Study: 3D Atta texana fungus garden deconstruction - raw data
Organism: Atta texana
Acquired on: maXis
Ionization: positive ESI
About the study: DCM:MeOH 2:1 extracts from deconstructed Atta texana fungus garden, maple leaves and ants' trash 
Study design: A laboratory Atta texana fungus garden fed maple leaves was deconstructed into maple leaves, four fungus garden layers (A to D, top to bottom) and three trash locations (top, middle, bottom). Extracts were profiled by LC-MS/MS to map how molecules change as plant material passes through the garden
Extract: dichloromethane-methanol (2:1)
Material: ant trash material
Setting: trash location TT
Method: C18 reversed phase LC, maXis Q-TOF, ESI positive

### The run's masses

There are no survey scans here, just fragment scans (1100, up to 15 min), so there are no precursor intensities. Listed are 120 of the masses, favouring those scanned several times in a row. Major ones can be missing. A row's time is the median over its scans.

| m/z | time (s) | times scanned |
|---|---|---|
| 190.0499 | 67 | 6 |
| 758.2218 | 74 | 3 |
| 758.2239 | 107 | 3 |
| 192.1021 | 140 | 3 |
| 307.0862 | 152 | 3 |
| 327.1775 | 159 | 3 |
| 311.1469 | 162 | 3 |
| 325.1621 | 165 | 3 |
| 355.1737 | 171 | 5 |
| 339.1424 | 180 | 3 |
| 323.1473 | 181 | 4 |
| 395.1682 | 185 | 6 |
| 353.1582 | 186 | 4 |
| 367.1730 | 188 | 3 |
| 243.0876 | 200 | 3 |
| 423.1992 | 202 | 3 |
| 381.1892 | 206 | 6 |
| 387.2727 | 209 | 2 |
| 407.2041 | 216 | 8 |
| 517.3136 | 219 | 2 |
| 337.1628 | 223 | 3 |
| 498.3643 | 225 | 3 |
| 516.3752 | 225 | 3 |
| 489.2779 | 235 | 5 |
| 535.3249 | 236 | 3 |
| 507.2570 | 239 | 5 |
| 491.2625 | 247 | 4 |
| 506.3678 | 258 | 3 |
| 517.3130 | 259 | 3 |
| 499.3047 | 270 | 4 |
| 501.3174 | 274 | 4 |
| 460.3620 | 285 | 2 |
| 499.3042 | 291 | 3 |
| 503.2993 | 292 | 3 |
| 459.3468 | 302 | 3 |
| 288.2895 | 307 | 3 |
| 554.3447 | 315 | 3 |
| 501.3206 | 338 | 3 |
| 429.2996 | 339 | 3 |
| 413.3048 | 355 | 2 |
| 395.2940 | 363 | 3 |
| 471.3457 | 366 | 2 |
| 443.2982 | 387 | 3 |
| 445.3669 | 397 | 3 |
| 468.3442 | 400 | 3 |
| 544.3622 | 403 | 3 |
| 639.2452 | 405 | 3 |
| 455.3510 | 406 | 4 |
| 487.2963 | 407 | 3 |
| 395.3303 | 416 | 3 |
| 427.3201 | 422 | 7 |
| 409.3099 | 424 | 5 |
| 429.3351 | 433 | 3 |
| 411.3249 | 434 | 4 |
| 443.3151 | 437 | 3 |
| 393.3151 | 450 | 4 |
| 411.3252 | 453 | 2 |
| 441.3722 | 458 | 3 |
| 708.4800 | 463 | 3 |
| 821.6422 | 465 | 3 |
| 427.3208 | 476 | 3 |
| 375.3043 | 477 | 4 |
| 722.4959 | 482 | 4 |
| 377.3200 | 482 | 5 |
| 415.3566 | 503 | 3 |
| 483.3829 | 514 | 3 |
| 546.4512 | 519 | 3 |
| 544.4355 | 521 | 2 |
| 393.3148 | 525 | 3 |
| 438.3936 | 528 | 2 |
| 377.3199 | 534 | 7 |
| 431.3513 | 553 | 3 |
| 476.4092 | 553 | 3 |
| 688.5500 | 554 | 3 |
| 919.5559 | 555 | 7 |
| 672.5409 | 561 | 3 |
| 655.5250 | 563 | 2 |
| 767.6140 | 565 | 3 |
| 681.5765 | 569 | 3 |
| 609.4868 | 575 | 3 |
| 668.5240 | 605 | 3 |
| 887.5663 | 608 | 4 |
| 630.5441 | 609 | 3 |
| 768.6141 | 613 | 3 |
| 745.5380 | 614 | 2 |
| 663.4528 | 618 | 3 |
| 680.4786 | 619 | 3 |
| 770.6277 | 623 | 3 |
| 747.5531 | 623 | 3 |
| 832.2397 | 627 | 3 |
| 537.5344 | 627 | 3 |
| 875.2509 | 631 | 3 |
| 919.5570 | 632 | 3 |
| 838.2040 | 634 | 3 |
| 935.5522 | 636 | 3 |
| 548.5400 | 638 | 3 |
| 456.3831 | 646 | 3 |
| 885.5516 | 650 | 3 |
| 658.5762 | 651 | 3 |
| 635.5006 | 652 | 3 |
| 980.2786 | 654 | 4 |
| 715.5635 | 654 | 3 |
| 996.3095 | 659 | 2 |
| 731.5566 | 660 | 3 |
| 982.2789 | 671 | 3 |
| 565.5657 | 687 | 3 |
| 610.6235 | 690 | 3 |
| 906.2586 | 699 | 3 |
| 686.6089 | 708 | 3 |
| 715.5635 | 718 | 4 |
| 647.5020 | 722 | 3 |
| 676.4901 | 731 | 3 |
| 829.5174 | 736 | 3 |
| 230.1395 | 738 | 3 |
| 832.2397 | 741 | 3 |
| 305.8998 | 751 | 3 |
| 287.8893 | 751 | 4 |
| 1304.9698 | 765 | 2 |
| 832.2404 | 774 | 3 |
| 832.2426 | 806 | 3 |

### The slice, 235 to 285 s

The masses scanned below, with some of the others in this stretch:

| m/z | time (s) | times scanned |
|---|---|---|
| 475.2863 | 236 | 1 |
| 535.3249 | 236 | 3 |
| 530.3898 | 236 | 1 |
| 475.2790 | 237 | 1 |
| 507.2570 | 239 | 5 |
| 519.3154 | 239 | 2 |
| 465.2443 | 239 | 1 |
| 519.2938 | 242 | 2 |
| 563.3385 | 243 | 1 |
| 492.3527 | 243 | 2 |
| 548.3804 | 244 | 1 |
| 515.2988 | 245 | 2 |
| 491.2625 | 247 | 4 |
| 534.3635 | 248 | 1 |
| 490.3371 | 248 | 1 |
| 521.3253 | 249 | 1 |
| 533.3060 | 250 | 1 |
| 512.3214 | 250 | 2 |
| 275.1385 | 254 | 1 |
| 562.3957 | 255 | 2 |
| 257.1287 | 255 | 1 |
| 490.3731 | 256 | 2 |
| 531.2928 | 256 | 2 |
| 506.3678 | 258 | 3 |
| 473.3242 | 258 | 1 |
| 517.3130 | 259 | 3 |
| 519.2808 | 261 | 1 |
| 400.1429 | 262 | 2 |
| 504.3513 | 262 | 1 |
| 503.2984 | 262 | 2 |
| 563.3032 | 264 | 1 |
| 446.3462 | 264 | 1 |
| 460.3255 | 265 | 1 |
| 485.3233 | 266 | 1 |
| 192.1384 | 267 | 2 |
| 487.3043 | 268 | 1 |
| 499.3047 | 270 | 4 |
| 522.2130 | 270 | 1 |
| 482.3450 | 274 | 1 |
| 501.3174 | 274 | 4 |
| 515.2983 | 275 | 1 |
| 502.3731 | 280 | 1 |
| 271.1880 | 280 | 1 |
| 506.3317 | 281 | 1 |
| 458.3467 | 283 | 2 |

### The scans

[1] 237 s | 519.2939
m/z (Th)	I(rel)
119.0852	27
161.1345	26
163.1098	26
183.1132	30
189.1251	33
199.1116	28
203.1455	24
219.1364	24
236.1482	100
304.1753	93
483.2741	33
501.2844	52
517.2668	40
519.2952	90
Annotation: Best ion formula, uncertain: C29H43O8+. This scan alone may not settle the call.

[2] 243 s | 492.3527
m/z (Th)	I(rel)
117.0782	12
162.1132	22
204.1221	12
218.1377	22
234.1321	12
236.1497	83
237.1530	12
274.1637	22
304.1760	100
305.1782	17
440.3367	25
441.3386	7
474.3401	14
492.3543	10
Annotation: Likely formula C25H49NO8 ([M+H]+, ion C25H50NO8+).
Annotated peaks:
  492.3543 = precursor
  474.3401 = C25H48NO7+
  304.1760 = C14H26NO6+
  274.1637 = C13H24NO5+
  236.1497 = C10H22NO5+
  218.1377 = C10H20NO4+
  204.1221 = C9H18NO4+
  162.1132 = C7H16NO3+

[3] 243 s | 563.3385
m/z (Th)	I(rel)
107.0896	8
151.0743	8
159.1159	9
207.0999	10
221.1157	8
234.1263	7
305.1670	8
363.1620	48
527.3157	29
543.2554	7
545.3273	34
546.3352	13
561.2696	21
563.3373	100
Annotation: Losses from the precursor: H2O to 545.3273, 2 H2O to 527.3157. Fragments with one fitting formula: 159.1159 C12H15+. Formula: undetermined. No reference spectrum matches.

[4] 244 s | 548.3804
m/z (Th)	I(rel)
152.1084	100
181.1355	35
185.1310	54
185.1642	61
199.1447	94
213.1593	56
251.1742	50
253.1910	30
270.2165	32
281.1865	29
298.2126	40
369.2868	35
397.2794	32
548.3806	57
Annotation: Formula: undetermined. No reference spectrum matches.

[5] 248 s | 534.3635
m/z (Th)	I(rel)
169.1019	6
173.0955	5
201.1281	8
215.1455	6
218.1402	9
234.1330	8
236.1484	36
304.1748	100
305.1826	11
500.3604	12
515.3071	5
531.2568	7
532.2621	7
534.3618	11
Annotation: Fragments with one fitting formula: 169.1019 C13H13+. Formula: undetermined. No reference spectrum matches.

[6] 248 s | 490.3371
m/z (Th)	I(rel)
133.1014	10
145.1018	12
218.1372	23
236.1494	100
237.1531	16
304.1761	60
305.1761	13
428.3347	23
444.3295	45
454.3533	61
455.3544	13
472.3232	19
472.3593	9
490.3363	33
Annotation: Fragments with one fitting formula: 145.1018 C11H13+, 133.1014 C10H13+. Formula: undetermined. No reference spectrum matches.

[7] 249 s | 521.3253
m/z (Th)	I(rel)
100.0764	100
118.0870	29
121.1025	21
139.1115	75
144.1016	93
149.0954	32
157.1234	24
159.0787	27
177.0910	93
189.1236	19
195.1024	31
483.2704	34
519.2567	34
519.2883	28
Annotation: Fragments with one fitting formula: 100.0764 C5H10NO+. Formula: undetermined. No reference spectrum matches.

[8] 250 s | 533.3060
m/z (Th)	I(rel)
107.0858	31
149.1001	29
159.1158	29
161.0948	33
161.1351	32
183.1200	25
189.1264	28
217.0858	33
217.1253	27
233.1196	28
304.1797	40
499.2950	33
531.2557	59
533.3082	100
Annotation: Best ion formula, uncertain: C28H46NaO8+. This scan alone may not settle the call.

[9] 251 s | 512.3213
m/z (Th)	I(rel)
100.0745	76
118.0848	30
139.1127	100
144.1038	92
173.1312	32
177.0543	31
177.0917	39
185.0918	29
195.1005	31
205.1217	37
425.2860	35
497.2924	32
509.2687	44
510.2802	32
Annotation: Best ion formula, uncertain: C27H46NO8+.

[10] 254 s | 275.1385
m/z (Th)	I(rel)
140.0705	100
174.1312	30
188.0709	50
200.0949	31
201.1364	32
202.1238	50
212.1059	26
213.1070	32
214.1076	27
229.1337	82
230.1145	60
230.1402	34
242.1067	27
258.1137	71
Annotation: Likely formula C15H18N2O3 ([M+H]+, ion C15H19N2O3+).

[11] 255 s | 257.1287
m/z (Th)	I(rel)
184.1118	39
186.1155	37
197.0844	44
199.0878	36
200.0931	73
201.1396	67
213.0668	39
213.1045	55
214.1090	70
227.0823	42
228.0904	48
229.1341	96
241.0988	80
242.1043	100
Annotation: Elutes with scan 10, and the two masses fit one molecule, C15H18N2O3, as [M+H]+ there and [M+H-H2O]+ here. The ion is then C15H17N2O2+.

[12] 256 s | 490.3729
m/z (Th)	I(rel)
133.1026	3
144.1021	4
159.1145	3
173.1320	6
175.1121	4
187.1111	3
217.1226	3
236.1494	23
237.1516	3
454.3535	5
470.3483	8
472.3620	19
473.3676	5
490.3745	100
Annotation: Best ion formula, uncertain: C26H52NO7+.
Annotated peaks:
  490.3745 = precursor
  472.3620 = C26H50NO6+
  454.3535 = C26H48NO5+
  236.1494 = C10H22NO5+
  217.1226 = C14H17O2+
  187.1111 = C13H15O+
  175.1121 = C12H15O+
  173.1320 = C13H17+
  144.1021 = C7H14NO2+

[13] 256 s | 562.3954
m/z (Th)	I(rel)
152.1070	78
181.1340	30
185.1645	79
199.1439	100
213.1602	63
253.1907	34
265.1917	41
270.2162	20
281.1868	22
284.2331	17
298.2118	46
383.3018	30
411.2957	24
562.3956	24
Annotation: Likely formula C30H51N5O5 ([M+H]+, ion C30H52N5O5+). Likely class: Carboxylic acids and derivatives.
Annotated peaks:
  562.3956 = precursor
  411.2957 = C21H39N4O4+
  383.3018 = C20H39N4O3+
  298.2118 = C15H28N3O3+
  284.2331 = C15H30N3O2+
  281.1868 = C15H25N2O3+
  270.2162 = C14H28N3O2+
  265.1917 = C15H25N2O2+
  253.1907 = C14H25N2O2+
  213.1602 = C11H21N2O2+
  199.1439 = C10H19N2O2+
  185.1645 = C10H21N2O+
  181.1340 = C10H17N2O+
  152.1070 = C9H14NO+

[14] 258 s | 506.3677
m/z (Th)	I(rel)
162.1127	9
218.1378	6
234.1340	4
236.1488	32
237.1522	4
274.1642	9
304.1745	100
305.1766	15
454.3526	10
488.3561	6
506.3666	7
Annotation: Best ion formula, uncertain: C26H52NO8+.
Annotated peaks:
  506.3666 = precursor
  488.3561 = C26H50NO7+
  304.1745 = C14H26NO6+
  274.1642 = C13H24NO5+
  236.1488 = C10H22NO5+
  234.1340 = C10H20NO5+
  218.1378 = C10H20NO4+
  162.1127 = C7H16NO3+

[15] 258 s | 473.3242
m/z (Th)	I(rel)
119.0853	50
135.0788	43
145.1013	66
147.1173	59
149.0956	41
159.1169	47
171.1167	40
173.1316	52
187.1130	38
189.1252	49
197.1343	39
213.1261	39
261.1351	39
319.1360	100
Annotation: Best ion formula, uncertain: C29H45O5+.
Annotated peaks:
  173.1316 = C13H17+
  171.1167 = C13H15+
  159.1169 = C12H15+
  149.0956 = C10H13O+
  147.1173 = C11H15+
  145.1013 = C11H13+
  119.0853 = C9H11+

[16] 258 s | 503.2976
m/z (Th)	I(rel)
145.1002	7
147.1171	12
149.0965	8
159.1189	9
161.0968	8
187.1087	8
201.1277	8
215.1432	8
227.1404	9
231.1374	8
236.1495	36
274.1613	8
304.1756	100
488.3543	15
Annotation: Best ion formula, uncertain: C29H43O7+. This scan alone may not settle the call. Much of the strong signal is not assigned to this ion.

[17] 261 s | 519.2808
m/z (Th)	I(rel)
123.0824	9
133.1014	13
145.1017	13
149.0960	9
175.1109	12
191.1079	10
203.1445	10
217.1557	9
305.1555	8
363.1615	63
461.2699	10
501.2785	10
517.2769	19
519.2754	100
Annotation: Fragments with one fitting formula: 149.0960 C10H13O+, 145.1017 C11H13+, 133.1014 C10H13+. Formula: undetermined. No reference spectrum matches.

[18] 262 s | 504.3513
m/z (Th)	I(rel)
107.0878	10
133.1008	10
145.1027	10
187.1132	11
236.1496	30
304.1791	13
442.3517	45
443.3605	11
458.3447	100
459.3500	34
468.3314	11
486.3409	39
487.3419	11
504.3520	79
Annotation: Losses from the precursor: H2O to 486.3409, 2 H2O to 468.3314, CH2O2 to 458.3447. Fragments with one fitting formula: 133.1008 C10H13+. Formula: undetermined. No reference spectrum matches.

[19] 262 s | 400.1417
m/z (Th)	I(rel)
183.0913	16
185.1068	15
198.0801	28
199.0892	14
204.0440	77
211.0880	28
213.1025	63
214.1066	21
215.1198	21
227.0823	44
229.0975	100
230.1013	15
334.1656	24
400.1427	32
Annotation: Ranked ion formulas (unconfirmed): C21H23ClN3O3+, score 0.19. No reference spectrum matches.

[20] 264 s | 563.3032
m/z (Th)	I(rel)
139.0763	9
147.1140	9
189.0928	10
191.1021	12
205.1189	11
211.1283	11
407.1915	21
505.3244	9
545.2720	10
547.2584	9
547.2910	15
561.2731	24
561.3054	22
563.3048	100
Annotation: Formula: undetermined. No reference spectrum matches.

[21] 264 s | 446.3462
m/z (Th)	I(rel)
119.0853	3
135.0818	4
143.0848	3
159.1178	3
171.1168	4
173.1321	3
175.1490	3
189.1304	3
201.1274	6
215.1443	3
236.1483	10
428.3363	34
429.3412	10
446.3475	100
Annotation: Losses from the precursor: H2O to 428.3363. Ranked ion formulas (unconfirmed): C24H48NO6+, score 0.92. If right, neutral C24H47NO6, [M+H]+. If C24H48NO6+: assigned product ions: 428.3363 C24H46NO5+, 236.1483 C10H22NO5+, 201.1274 C14H17O+, 173.1321 C13H17+, 171.1168 C13H15+, 143.0848 C11H11+, 119.0853 C9H11+. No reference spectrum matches.

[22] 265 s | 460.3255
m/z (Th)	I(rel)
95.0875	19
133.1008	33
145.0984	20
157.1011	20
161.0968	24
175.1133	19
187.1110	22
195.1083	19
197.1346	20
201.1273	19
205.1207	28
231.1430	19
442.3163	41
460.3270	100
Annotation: Best ion formula, uncertain: C24H46NO7+.

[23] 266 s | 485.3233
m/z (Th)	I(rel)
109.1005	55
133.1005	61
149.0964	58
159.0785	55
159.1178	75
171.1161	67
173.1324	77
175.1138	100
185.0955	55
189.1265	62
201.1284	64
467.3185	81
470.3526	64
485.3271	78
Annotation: Composition C30H45O5+; not identified further. Possibly formed in the source.

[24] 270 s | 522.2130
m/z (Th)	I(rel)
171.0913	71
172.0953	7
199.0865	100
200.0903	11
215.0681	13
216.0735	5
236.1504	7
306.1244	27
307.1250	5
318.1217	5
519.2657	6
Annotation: Best ion formula, uncertain: C30H28N5O4+.
Annotated peaks:
  306.1244 = C18H16N3O2+
  236.1504 = C11H18N5O+
  215.0681 = C11H9N3O2+•
  199.0865 = C12H11N2O+
  171.0913 = C11H11N2+

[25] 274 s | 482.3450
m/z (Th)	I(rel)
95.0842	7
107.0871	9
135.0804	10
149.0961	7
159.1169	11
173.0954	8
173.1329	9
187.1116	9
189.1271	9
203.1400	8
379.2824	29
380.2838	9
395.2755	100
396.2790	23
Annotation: Best ion formula, uncertain: C25H49NNaO6+. Another ion of the same compound would help confirm this.
Annotated peaks:
  395.2755 = C21H40NaO5+
  203.1400 = C12H20NaO+
  189.1271 = C13H17O+
  187.1116 = C13H15O+
  173.1329 = C13H17+
  173.0954 = C12H13O+
  159.1169 = C12H15+
  149.0961 = C10H13O+
  135.0804 = C9H11O+

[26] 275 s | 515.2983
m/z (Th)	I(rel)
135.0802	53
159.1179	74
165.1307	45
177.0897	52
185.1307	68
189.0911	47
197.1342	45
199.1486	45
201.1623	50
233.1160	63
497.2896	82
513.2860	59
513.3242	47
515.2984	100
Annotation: Best ion formula, uncertain: C30H43O7+. This scan alone may not settle the call.

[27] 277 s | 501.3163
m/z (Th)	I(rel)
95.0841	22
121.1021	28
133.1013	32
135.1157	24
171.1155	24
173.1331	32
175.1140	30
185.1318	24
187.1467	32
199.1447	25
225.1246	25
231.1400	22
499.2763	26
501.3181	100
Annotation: Best ion formula, uncertain: C28H46NaO6+. This scan alone may not settle the call.
Annotated peaks:
  501.3181 = precursor
  225.1246 = C14H18NaO+
  185.1318 = C14H17+
  173.1331 = C13H17+
  133.1013 = C10H13+

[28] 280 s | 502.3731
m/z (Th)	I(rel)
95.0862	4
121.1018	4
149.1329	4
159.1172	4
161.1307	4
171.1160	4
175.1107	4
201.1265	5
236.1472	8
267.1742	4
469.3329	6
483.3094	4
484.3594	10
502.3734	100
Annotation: Best ion formula, uncertain: C27H52NO7+. This scan alone may not settle the call.
Annotated peaks:
  502.3734 = precursor
  267.1742 = C19H23O+
  201.1265 = C14H17O+
  175.1107 = C12H15O+
  171.1160 = C13H15+
  159.1172 = C12H15+
  149.1329 = C11H17+
  121.1018 = C9H13+
  95.0862 = C7H11+

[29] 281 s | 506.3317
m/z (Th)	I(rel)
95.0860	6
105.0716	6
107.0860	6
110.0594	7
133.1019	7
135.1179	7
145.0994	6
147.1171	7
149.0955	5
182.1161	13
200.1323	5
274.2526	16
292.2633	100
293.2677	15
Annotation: Best ion formula, uncertain: C25H48NO9+.
Annotated peaks:
  292.2633 = C19H34NO+
  274.2526 = C19H32N+
  149.0955 = C10H13O+
  147.1171 = C11H15+
  133.1019 = C10H13+
  110.0594 = C6H8NO+
  107.0860 = C8H11+
  95.0860 = C7H11+

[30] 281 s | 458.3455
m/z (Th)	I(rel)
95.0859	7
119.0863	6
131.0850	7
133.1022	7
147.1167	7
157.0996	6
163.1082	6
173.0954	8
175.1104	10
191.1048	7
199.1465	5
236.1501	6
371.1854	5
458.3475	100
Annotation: [M+H]+ of LDGTS 15:1, C25H47NO6 (rule-based lipid annotation).
Annotated peaks:
  458.3475 = precursor
  236.1501 = C10H22NO5+
  173.0954 = C12H13O+
  147.1167 = C11H15+
  131.0850 = C10H11+
  119.0863 = C9H11+
  95.0859 = C7H11+

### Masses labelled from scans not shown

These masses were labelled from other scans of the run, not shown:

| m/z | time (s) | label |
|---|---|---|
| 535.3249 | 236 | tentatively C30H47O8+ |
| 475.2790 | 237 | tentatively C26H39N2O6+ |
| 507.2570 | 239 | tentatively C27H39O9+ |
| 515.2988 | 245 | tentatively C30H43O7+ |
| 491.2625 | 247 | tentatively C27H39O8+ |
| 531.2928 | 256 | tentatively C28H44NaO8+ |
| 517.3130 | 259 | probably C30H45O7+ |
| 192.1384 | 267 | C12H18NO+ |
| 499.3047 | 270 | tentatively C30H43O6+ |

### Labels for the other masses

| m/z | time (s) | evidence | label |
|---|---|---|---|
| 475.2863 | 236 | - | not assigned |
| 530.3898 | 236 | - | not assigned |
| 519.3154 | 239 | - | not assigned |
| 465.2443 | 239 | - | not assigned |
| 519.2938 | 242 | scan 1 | tentatively C29H43O8+ |
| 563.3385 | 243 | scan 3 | not assigned |
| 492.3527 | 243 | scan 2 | probably C25H49NO8 [M+H]+ |
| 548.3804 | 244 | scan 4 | not assigned |
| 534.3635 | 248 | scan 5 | not assigned |
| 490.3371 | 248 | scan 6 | not assigned |
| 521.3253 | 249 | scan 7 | not assigned |
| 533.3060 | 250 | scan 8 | tentatively C28H46NaO8+ |
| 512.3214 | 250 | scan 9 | tentatively C27H46NO8+ |
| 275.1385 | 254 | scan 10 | probably C15H18N2O3 [M+H]+ |
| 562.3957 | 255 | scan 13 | probably C30H51N5O5 [M+H]+ |
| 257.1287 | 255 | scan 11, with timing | probably [M+H-H2O]+ of the molecule that gives 275.1385 (C15H18N2O3) |
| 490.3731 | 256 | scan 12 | tentatively C26H52NO7+ |
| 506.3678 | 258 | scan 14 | tentatively C26H52NO8+ |
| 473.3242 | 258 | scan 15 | tentatively C29H45O5+ |
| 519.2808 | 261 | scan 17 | not assigned |
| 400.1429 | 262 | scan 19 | not assigned |
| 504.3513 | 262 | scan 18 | not assigned |
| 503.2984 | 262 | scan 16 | tentatively C29H43O7+ (the spectrum may be mixed) |
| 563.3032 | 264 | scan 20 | not assigned |
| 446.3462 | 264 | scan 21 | not assigned |
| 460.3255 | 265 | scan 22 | tentatively C24H46NO7+ |
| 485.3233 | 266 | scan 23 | probably C30H45O5+ |
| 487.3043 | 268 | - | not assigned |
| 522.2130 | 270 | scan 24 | tentatively C30H28N5O4+ |
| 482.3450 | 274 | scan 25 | tentatively C25H49NNaO6+ |
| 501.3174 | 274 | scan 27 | tentatively C28H46NaO6+ |
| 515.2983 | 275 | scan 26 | tentatively C30H43O7+ |
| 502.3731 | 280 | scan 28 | tentatively C27H52NO7+ |
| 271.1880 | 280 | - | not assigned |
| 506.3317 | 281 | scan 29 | tentatively C25H48NO9+ |
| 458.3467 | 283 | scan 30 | LDGTS 15:1, C25H47NO6 [M+H]+ |

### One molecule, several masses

- At 254 s, 2 masses probably come from one molecule, C15H18N2O3: 275.1385 [M+H]+ and 257.1287 [M+H-H2O]+.